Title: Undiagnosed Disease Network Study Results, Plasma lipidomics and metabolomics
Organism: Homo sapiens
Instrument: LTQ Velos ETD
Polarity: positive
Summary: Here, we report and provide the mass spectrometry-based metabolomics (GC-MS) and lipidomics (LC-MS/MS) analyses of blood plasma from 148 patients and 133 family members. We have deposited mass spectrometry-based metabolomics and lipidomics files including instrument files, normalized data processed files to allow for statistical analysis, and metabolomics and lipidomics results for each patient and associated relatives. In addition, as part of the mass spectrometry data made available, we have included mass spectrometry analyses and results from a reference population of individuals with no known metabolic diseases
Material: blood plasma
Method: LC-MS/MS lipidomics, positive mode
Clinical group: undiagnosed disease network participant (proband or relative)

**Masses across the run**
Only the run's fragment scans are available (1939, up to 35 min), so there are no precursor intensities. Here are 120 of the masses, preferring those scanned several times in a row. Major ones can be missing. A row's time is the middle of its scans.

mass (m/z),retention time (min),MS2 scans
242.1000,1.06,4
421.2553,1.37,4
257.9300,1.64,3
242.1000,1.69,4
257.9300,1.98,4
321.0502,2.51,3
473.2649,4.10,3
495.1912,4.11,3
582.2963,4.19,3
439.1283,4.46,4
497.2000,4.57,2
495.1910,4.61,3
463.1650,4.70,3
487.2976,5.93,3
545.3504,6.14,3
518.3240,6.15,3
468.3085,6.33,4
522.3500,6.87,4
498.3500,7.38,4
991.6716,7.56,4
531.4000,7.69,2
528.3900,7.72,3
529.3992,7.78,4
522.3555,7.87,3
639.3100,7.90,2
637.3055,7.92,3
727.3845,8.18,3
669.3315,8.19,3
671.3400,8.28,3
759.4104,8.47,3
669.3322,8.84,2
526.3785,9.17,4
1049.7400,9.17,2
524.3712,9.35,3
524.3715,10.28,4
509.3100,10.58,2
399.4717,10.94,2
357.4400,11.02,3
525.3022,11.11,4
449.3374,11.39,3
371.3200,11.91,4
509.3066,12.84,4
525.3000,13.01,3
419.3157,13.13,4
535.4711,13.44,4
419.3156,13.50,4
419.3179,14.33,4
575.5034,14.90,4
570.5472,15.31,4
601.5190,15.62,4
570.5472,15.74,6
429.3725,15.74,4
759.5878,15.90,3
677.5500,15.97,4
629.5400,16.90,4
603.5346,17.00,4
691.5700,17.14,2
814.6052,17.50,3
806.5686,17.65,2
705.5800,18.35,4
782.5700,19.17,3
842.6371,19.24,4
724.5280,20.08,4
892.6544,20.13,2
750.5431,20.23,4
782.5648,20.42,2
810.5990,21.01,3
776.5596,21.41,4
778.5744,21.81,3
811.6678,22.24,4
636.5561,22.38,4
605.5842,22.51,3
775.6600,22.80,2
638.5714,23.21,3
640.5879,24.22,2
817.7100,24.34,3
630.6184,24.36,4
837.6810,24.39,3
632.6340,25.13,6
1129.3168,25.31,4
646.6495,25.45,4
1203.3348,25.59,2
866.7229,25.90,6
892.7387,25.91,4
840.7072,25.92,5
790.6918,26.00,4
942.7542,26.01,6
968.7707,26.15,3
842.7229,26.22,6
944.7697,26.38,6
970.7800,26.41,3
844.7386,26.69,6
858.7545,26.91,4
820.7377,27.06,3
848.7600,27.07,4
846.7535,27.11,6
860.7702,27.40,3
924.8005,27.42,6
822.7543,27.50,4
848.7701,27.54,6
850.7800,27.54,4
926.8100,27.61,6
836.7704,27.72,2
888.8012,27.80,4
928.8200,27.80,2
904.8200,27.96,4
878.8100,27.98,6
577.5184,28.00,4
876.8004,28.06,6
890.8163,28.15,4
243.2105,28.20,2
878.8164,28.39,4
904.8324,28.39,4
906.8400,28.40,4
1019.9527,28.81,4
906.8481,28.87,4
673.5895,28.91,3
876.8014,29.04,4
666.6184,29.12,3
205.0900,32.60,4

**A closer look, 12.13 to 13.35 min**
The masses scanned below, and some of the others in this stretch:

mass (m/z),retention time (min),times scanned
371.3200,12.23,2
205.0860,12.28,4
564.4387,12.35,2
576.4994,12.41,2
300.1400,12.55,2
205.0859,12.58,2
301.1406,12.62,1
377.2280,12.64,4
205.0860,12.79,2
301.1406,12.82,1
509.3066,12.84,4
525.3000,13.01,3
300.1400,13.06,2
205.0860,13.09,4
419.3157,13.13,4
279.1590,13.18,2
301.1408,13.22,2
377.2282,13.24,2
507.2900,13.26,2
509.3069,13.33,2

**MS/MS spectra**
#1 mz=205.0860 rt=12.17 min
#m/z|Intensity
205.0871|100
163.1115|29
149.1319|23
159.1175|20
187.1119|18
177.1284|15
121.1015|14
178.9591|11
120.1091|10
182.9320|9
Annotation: Tentative composition C12H13O3+. This scan alone may not settle the call.

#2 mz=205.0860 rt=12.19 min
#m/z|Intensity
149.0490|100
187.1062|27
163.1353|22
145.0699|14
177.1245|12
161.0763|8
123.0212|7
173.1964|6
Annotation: Tentative composition C12H13O3+. This scan alone may not settle the call. Much of the strong signal is not assigned to this ion.

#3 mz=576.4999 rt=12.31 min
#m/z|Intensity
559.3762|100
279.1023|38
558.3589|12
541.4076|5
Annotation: Tentative composition C36H66NO4+. This scan alone may not settle the call. Much of the strong signal is not assigned to this ion.

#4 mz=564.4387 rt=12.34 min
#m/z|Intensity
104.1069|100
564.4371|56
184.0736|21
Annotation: Assigned ions: 184.0736 C5H15NO4P+, 104.1069 C5H14NO+. C30H63NO6P+; most likely C30H62NO6P as [M+H]+. No structure assigned.

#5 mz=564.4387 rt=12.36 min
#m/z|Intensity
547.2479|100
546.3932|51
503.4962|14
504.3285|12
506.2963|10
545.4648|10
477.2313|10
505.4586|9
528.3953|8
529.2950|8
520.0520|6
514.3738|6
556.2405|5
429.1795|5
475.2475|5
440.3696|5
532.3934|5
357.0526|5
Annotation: Composition C30H63NO6P+; not identified further. This scan alone may not settle the call. Much of the strong signal is not assigned to this ion.

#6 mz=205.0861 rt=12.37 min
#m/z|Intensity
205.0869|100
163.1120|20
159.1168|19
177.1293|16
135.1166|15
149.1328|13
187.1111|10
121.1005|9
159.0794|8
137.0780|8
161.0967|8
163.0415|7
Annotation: Losses from the precursor: CO2 to 161.0967. Tentative composition C12H13O3+. This scan alone may not settle the call.

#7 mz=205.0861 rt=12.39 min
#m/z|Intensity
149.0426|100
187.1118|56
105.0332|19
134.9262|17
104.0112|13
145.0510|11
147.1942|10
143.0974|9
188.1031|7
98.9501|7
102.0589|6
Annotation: Tentative composition C12H13O3+. This scan alone may not settle the call. Much of the strong signal is not assigned to this ion.

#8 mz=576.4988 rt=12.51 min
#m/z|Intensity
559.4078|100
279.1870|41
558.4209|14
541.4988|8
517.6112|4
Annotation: Composition C36H66NO4+; not identified further. This scan alone may not settle the call. Much of the strong signal is not assigned to this ion.

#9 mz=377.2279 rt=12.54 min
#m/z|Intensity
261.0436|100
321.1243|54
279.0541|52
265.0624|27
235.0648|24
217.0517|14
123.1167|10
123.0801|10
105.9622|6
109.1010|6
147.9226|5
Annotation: By mass alone: 123.1167 C9H15+, 123.0801 C8H11O+, 109.1010 C8H13+.

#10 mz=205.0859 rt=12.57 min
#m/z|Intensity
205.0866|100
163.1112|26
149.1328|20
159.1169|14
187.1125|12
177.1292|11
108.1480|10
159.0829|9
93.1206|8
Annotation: Tentative composition C12H13O3+. This scan alone may not settle the call.

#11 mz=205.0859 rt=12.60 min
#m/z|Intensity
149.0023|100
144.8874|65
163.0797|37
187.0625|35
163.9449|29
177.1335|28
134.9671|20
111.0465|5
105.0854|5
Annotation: Tentative composition C12H13O3+. This scan alone may not settle the call. Much of the strong signal is not assigned to this ion.

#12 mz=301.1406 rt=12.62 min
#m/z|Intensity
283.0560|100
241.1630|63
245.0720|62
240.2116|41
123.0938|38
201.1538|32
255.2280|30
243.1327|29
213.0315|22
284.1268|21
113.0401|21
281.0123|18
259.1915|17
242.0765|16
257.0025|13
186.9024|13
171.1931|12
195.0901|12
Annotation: Tentative composition C16H22NaO4+. This scan alone may not settle the call. Much of the strong signal is not assigned to this ion.

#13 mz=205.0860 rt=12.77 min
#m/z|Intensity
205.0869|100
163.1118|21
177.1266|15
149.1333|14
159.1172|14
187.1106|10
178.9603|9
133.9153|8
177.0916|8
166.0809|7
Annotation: Losses from the precursor: CO to 177.0916. Tentative composition C12H13O3+. This scan alone may not settle the call.

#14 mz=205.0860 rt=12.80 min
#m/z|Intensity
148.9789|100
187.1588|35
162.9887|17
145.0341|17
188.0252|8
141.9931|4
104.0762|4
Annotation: Tentative composition C12H13O3+. This scan alone may not settle the call. Much of the strong signal is not assigned to this ion.

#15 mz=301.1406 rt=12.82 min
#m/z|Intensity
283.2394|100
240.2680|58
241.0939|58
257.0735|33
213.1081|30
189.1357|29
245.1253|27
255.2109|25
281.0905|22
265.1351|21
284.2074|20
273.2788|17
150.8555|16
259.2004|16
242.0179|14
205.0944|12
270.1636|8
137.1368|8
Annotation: Tentative composition C16H22NaO4+. This scan alone may not settle the call. Much of the strong signal is not assigned to this ion.

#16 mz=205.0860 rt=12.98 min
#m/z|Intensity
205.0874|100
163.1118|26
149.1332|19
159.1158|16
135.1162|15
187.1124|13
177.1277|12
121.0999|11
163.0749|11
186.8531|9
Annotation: Losses from the precursor: C2H2O to 163.0749. Tentative composition C12H13O3+. This scan alone may not settle the call.

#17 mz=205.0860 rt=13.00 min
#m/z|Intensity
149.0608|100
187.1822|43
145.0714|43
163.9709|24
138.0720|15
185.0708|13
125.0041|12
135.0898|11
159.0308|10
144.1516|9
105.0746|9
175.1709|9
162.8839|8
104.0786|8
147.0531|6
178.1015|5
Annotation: Tentative composition C12H13O3+. This scan alone may not settle the call. Much of the strong signal is not assigned to this ion.

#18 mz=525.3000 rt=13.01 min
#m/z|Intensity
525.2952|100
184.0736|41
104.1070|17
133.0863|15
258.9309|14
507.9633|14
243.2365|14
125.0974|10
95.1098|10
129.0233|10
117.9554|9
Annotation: By mass alone: 133.0863 C6H13O3+, 104.1070 C5H14NO+. Often a marker: 133.0863 (polyethylene glycol unit), 104.1070 (choline); isomers are possible.

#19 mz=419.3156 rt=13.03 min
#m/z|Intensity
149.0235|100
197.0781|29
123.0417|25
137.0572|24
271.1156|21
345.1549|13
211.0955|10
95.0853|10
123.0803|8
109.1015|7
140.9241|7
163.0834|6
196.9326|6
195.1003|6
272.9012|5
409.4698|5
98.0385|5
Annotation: Composition C26H43O4+; not identified further. This scan alone may not settle the call.

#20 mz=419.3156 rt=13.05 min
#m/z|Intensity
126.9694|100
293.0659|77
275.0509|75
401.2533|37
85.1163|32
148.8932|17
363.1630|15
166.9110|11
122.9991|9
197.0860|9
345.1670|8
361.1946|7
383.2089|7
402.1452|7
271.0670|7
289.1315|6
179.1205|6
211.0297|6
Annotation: Composition C26H43O4+; not identified further. This scan alone may not settle the call. Much of the strong signal is not assigned to this ion.

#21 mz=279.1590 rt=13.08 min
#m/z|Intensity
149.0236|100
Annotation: Tentatively Dibutyl phthalate, CCCCOC(=O)c1ccccc1C(=O)OCCCC or a related isomer (C16H22O4, [M+H]+). Class: Benzene and substituted derivatives.

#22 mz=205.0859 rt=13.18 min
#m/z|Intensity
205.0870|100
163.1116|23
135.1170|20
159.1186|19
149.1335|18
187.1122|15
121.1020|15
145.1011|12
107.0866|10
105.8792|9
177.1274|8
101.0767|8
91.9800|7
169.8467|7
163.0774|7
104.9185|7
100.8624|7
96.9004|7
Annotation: Tentative composition C12H13O3+. This scan alone may not settle the call.

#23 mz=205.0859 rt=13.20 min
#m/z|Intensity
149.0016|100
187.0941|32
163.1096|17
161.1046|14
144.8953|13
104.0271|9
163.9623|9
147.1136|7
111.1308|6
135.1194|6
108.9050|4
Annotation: Tentative composition C12H13O3+. This scan alone may not settle the call. Much of the strong signal is not assigned to this ion.

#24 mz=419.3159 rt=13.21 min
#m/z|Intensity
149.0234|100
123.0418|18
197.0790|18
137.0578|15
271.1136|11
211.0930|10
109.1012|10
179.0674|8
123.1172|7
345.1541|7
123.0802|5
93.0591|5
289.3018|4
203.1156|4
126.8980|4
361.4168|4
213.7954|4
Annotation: C26H43O4+; most likely C26H42O4 as [M+H]+. No structure assigned. This scan alone may not settle the call.
Chance of each structure for C26H42O4 [M+H]+:
- Diisononyl phthalate, CC(C)CCCCCCOC(=O)c1ccccc1C(=O)OCCCCCCC(C)C: 0.18
- Dinonyl phthalate, CCCCCCCCCOC(=O)c1ccccc1C(=O)OCCCCCCCCC: 0.06
- 2-(16-methylheptadecoxycarbonyl)benzoic acid, CC(C)CCCCCCCCCCCCCCCOC(=O)c1ccccc1C(=O)O: 0.05
- Octyl decyl phthalate, CCCCCCCCCCOC(=O)c1ccccc1C(=O)OCCCCCCCC: 0.04
- 2-octadecoxycarbonylbenzoic acid, CCCCCCCCCCCCCCCCCCOC(=O)c1ccccc1C(=O)O: 0.03
- not listed: 0.64

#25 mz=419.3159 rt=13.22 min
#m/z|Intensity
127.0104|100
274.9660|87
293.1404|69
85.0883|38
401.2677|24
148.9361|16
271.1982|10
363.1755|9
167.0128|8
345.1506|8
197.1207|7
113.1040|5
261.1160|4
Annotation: Composition C26H43O4+; not identified further. This scan alone may not settle the call. Much of the strong signal is not assigned to this ion.

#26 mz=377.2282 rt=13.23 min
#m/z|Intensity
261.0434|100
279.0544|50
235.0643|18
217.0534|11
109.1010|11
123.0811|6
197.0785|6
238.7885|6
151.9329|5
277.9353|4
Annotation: By mass alone: 123.0811 C8H11O+, 109.1010 C8H13+.

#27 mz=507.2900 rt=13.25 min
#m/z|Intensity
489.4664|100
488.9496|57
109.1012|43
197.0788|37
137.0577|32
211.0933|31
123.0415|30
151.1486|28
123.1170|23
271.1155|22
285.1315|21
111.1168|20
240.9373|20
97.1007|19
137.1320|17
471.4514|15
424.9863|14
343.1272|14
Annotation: By mass alone: 151.1486 C11H19+, 123.1170 C9H15+, 111.1168 C8H15+, 109.1012 C8H13+, 97.1007 C7H13+.

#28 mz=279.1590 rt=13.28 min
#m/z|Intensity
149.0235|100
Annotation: Tentatively Dibutyl phthalate, CCCCOC(=O)c1ccccc1C(=O)OCCCC or a related isomer (C16H22O4, [M+H]+). Class: Benzene and substituted derivatives.

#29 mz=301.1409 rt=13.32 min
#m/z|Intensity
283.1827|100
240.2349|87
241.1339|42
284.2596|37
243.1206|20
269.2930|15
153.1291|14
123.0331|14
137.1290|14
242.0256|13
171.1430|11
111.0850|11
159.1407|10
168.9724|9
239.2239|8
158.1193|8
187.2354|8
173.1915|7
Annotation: Composition C16H22NaO4+; not identified further. Another ion of the same compound would help confirm this. Much of the strong signal is not assigned to this ion.

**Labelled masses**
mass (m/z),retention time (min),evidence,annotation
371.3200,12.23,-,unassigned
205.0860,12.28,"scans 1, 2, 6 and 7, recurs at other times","tentatively C12H13O3+ (perhaps background, or a peak's tail)"
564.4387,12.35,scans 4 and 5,probably C30H62NO6P [M+H]+
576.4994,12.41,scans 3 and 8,tentatively C36H66NO4+ (the spectrum may be mixed)
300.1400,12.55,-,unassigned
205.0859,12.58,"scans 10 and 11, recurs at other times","tentatively C12H13O3+ (perhaps background, or a peak's tail)"
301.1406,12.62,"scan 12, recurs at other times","tentatively C16H22NaO4+ (the spectrum may be mixed) (perhaps background, or a peak's tail)"
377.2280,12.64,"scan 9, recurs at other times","unassigned (perhaps background, or a peak's tail)"
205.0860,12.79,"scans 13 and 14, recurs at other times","tentatively C12H13O3+ (perhaps background, or a peak's tail)"
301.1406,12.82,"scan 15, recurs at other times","tentatively C16H22NaO4+ (the spectrum may be mixed) (perhaps background, or a peak's tail)"
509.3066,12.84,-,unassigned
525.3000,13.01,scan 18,unassigned
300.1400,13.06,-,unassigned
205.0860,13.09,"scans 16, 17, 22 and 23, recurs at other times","tentatively C12H13O3+ (perhaps background, or a peak's tail)"
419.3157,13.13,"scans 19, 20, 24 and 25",probably C26H42O4 [M+H]+
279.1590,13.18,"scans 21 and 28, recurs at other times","tentatively Dibutyl phthalate or an isomer, C16H22O4 [M+H]+, usually a lab contaminant (perhaps background, or a peak's tail)"
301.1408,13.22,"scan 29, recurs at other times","probably C16H22NaO4+ (the spectrum may be mixed) (perhaps background, or a peak's tail)"
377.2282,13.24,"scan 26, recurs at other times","unassigned (perhaps background, or a peak's tail)"
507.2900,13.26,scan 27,unassigned
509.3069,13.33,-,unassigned